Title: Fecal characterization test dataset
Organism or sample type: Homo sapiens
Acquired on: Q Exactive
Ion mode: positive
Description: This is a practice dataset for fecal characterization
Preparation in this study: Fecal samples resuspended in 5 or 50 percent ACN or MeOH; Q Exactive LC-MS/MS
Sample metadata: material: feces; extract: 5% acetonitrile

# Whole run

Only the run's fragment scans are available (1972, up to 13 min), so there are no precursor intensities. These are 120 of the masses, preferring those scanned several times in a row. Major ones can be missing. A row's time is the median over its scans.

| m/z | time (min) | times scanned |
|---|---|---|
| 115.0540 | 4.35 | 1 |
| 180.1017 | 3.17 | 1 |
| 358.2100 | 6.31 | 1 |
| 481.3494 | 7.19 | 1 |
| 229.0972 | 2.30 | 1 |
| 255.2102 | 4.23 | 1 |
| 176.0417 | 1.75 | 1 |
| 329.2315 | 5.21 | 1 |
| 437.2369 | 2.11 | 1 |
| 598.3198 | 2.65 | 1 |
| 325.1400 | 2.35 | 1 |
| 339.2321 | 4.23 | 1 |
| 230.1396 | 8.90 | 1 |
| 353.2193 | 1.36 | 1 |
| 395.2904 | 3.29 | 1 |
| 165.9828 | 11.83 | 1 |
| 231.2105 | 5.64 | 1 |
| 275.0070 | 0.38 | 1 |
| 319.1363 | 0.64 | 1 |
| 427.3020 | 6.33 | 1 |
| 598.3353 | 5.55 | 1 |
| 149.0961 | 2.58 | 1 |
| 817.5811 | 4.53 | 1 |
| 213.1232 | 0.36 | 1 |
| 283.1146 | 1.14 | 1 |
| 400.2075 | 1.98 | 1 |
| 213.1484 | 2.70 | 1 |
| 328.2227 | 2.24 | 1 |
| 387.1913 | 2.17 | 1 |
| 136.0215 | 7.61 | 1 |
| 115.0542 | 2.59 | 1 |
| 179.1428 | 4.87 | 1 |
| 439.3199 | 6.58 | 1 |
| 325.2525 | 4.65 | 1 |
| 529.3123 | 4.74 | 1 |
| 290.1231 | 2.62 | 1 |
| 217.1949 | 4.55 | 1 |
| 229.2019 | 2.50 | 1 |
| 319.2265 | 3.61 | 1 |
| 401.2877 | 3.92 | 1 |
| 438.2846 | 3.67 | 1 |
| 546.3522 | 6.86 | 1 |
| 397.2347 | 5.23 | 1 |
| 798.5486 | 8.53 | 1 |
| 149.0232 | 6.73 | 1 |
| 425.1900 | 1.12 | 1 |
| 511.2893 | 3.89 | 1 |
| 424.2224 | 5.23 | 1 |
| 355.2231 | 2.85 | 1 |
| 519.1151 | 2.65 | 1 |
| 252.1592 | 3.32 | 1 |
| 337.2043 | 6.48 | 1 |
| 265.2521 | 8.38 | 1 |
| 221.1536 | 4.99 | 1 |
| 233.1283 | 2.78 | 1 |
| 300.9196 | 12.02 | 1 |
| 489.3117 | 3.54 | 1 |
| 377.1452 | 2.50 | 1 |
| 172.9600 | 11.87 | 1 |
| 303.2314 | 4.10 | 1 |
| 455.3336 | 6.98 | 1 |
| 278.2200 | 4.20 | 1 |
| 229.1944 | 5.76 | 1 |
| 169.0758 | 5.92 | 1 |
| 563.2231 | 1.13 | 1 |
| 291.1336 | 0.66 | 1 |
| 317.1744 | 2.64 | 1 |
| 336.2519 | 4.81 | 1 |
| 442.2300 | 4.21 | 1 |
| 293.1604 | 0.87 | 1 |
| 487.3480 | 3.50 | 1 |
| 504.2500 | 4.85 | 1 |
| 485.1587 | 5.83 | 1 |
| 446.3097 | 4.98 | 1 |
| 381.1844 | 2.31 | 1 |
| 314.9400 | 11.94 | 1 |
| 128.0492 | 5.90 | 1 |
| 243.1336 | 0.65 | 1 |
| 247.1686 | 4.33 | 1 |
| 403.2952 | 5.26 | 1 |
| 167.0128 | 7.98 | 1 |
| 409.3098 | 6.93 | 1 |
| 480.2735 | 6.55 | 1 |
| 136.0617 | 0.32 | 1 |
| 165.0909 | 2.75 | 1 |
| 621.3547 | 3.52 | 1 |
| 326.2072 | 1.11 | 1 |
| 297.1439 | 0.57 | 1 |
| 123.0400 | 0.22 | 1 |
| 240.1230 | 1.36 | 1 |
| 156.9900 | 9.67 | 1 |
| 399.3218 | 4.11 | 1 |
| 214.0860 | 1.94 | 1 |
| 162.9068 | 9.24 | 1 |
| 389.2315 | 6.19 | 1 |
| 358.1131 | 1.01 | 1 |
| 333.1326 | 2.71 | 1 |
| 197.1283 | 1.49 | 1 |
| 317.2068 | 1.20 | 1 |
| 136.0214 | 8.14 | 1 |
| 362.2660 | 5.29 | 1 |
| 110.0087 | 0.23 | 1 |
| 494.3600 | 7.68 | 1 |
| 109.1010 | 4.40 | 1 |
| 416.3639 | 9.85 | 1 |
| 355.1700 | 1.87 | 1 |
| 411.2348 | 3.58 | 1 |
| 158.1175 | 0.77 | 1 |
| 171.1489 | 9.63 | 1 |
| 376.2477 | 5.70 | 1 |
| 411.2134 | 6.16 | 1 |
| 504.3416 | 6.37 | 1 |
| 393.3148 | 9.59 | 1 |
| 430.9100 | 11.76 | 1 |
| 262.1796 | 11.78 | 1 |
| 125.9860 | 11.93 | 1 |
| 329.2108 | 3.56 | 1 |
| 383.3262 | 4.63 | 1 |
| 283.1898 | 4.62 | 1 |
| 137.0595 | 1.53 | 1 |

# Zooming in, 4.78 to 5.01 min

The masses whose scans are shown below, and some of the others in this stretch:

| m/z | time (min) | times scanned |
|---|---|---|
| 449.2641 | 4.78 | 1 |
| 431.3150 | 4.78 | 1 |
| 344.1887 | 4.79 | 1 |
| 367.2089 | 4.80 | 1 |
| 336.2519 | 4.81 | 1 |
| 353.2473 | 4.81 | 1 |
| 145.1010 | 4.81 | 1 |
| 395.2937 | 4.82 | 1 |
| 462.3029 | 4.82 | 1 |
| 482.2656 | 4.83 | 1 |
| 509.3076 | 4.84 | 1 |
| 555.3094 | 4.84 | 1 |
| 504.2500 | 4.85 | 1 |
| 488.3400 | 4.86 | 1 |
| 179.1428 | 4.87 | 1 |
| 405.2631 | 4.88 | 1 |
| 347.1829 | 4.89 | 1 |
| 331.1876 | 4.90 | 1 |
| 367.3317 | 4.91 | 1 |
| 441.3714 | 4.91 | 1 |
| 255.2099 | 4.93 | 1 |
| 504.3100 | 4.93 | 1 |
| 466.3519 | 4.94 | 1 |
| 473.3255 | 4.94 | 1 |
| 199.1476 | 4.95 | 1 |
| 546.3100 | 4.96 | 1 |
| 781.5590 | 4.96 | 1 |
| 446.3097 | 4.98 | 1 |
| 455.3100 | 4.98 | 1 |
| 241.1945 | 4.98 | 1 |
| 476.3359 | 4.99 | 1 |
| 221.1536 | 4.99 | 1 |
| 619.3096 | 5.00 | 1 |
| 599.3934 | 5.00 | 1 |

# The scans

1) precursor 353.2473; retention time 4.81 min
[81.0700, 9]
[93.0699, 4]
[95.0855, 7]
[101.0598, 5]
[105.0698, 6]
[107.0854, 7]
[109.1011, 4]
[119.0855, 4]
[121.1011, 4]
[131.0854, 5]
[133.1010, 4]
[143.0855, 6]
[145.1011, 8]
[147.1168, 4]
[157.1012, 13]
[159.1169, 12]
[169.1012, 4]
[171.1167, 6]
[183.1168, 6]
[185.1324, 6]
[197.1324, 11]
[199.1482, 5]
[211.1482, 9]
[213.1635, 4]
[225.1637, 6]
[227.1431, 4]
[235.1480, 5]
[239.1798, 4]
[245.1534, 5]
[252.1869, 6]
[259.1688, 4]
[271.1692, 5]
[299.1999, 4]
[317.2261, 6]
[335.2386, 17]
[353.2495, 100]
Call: Assigned ions: 159.1169 C12H15+, 157.1012 C12H13+. Composition C24H33O2+; not identified further.

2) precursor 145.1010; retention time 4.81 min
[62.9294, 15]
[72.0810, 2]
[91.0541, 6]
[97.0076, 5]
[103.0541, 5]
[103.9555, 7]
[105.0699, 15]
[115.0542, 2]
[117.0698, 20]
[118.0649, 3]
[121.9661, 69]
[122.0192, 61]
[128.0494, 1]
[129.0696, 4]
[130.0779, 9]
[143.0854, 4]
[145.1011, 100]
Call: Composition C11H13+; not identified further. This scan alone may not settle the call. Some main peaks are unassigned, so the spectrum may be mixed.

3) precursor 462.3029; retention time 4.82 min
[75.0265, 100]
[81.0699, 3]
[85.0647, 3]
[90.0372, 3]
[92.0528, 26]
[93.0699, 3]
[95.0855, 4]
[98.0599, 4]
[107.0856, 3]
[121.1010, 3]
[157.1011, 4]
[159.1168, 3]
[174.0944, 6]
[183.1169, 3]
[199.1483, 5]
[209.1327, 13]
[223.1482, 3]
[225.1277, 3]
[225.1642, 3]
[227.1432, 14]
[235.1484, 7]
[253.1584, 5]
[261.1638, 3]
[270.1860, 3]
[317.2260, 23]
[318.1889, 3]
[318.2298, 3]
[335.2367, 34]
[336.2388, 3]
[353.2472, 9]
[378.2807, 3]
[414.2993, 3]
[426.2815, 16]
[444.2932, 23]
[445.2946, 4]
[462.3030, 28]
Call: Fragments: 335.2367 C24H31O+, 317.2260 C24H29+, 92.0528 C3H10NS+, 75.0265 C3H7S+. Ion formula probably C27H44NO3S+.

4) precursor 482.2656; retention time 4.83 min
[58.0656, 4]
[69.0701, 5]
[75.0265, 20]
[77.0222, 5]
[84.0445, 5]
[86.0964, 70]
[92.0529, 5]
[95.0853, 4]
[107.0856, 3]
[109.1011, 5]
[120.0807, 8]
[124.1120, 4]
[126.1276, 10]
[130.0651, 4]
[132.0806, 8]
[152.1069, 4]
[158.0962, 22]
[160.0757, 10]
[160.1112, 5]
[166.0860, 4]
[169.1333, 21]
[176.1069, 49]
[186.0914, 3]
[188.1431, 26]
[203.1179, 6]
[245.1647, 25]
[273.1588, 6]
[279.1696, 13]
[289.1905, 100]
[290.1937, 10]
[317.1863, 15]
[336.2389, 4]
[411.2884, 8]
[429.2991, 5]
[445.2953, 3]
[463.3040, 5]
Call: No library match. Formula: undetermined. Small ions: 169.1333 C9H17N2O+, 158.0962 C11H12N+, 126.1276 C8H16N+, 120.0807 C8H10N+, 86.0964 C5H12N+. Possible markers: 86.0964 (leucine or isoleucine immonium).

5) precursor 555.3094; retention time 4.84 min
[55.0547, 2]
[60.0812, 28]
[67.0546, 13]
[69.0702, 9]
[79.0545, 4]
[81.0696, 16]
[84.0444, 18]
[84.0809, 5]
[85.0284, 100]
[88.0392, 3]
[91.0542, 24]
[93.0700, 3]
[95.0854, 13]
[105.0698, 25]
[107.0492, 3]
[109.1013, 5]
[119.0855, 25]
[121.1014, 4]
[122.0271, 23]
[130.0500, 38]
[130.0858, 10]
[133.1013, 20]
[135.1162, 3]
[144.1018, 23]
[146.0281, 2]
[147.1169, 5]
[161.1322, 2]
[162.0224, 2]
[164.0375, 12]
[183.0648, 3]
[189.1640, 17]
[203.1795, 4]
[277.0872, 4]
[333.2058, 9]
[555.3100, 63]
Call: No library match. Formula candidates: C28H47N2O7S+ 0.60. Under C28H47N2O7S+: assigned product ions: 130.0500 C5H8NO3+, 85.0284 C4H5O2+.

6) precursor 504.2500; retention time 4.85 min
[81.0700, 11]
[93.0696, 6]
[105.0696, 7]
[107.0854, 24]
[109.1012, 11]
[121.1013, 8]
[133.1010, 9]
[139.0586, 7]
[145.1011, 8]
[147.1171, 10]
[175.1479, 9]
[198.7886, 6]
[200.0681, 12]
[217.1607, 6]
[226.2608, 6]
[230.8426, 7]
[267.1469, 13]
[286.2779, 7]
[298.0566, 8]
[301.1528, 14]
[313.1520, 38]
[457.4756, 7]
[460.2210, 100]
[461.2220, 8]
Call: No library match. Formula: undetermined. Small ions: 147.1171 C11H15+, 133.1010 C10H13+, 109.1012 C8H13+, 107.0854 C8H11+, 81.0700 C6H9+.

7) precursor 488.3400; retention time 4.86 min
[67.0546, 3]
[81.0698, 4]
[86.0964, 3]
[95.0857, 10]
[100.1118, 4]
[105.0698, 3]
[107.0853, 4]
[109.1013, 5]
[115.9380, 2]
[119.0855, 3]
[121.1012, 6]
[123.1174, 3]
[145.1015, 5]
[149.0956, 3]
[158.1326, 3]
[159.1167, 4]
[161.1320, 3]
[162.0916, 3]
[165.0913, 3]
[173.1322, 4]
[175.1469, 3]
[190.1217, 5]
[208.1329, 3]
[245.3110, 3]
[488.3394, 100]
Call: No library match. Formula candidates: C26H50NO5S+ 0.76. Top candidate: [M+H]+ of C26H49NO5S. Under C26H50NO5S+: fragment formulas: 145.1015 C11H13+, 121.1012 C9H13+, 109.1013 C8H13+, 95.0857 C7H11+.

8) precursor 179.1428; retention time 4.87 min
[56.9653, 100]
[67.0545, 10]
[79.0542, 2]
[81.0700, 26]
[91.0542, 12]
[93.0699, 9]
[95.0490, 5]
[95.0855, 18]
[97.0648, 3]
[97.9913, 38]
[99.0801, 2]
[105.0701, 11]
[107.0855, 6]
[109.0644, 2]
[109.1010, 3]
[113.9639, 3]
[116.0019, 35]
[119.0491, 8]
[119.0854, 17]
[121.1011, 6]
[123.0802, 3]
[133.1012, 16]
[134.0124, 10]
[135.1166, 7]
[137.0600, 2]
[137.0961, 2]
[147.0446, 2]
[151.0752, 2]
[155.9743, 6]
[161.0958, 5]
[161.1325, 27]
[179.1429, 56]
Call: Fragments: 161.1325 C12H17+, 81.0700 C6H9+. Composition C12H19O+; not identified further.

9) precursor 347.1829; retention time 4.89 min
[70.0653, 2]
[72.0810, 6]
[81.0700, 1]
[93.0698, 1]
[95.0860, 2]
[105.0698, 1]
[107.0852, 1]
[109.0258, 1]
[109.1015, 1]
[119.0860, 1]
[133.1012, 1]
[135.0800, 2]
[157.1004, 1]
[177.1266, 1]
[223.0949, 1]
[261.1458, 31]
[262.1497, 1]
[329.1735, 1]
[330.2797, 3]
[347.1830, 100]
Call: Peaks explained: 261.1458 C14H22NaO3+, 135.0800 C9H11O+, 95.0860 C7H11+. C18H28NaO5+; most likely C18H28O5 as [M+Na]+. No structure assigned.

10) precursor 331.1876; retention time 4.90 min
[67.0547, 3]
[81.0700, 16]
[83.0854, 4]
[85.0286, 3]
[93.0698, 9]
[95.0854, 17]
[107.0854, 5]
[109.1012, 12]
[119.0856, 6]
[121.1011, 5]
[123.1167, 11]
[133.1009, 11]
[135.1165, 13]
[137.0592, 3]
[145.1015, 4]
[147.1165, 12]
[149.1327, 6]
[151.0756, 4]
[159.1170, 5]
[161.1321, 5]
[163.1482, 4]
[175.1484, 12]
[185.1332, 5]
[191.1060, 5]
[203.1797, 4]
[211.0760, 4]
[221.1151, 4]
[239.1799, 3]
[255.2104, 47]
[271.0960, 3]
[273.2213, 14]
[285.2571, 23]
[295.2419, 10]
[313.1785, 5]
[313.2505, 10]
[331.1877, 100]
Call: Assigned ions: 147.1165 C11H15+, 135.1165 C10H15+, 95.0854 C7H11+, 81.0700 C6H9+. C18H28NaO4+; most likely C18H28O4 as [M+Na]+. No structure assigned.

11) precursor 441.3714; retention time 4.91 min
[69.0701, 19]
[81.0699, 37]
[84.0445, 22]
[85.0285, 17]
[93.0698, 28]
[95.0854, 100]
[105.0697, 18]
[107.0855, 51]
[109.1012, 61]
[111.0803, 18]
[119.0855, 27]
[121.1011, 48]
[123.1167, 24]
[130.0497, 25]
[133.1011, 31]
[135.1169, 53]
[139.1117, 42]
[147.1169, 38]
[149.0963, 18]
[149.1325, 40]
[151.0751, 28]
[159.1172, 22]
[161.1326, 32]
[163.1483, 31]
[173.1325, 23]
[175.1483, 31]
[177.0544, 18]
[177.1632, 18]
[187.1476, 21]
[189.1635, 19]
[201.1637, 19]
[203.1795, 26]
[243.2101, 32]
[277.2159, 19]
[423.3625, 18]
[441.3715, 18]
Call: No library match. Formula: undetermined. Losses from the precursor: H2O to 423.3625. Small ions: 135.1169 C10H15+, 121.1011 C9H13+, 109.1012 C8H13+, 107.0855 C8H11+, 95.0854 C7H11+.

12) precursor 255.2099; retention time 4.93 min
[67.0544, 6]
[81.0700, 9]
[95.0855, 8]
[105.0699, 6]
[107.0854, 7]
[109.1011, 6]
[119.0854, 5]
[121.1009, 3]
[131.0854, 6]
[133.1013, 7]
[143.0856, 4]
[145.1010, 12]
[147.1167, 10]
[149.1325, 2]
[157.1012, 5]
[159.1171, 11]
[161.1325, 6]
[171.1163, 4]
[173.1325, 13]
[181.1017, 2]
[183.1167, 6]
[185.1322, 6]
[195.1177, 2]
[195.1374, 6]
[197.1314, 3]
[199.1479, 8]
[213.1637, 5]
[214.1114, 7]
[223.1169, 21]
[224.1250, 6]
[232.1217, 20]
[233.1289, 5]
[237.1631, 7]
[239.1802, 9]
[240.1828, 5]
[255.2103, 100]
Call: Peaks explained: 173.1325 C13H17+, 145.1010 C11H13+. Ion formula probably C19H27+.

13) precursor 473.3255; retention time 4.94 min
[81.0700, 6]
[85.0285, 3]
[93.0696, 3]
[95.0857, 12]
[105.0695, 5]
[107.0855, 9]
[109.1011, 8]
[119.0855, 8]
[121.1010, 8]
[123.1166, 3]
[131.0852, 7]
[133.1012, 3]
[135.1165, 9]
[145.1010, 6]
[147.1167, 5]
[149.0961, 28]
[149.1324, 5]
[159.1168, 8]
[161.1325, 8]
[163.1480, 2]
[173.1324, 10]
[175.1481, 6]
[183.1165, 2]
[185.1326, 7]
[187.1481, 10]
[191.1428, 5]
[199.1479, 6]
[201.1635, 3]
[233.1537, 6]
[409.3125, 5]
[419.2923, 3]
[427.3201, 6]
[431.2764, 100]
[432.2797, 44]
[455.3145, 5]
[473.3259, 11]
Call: C29H45O5+; most likely C29H44O5 as [M+H]+. No structure assigned.

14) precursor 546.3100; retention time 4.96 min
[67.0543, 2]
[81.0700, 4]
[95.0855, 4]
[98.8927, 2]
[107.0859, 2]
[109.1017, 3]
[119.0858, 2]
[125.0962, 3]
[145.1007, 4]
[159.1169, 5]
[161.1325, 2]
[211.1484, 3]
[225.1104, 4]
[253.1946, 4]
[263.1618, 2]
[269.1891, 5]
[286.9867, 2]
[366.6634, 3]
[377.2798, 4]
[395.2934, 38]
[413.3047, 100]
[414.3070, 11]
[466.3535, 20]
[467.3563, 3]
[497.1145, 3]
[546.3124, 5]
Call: Ion formula probably C27H48NO8S+.

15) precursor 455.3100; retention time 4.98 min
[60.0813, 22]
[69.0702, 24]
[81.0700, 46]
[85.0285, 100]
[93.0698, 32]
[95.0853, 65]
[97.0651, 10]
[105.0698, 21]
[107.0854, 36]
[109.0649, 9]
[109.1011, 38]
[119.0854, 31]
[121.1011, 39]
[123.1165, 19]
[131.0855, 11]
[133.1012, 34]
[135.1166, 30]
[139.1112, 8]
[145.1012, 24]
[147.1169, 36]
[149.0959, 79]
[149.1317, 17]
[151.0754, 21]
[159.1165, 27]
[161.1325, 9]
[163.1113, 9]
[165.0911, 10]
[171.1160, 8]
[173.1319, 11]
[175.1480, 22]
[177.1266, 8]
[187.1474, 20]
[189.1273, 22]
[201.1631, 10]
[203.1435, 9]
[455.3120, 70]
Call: Fragment formulas: 149.0959 C10H13O+, 95.0853 C7H11+, 85.0285 C4H5O2+. Ion formula probably C27H44NaO4+.
Possible structures for C27H44O4 [M+Na]+ (probability): Calcitetrol, C=C1C(=CC=C2CCCC3(C)C2CCC3C(C)CCC(O)C(C)(C)O)CC(O)CC1O (0.47); not listed (0.53)

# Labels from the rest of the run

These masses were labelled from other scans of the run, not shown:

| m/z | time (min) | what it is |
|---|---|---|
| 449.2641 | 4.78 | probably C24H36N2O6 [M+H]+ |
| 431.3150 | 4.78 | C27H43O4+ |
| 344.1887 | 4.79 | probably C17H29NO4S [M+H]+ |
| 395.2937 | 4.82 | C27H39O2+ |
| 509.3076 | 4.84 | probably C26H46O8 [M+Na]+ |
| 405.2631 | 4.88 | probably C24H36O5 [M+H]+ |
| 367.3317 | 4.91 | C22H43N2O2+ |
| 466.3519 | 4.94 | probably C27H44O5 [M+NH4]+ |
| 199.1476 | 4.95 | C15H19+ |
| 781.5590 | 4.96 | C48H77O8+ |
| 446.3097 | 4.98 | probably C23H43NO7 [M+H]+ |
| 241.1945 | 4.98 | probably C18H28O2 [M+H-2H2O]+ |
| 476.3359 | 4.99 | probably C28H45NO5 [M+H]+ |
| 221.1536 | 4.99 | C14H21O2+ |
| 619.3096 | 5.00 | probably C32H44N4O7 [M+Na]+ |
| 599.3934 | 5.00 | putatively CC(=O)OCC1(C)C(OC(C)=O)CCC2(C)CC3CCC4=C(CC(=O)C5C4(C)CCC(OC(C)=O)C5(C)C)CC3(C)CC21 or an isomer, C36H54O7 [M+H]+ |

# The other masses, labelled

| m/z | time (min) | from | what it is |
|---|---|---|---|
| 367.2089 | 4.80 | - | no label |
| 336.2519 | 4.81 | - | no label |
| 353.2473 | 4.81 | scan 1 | C24H33O2+ |
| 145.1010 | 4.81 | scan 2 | probably C11H13+ (the spectrum may be mixed) |
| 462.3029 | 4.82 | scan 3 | tentatively C27H44NO3S+ |
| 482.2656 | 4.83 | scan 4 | no label |
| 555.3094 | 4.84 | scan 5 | no label |
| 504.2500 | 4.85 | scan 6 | no label |
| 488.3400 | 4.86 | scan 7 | no label |
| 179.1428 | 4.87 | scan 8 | probably C12H19O+ |
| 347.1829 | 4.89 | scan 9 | probably C18H28O5 [M+Na]+ |
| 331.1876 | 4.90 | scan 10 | probably C18H28O4 [M+Na]+ |
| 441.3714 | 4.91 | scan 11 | no label |
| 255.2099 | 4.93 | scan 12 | tentatively C19H27+ |
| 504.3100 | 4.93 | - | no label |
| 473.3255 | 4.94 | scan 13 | probably C29H44O5 [M+H]+ |
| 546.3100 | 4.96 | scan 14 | tentatively C27H48NO8S+ |
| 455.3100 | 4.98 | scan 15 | tentatively C27H44NaO4+ |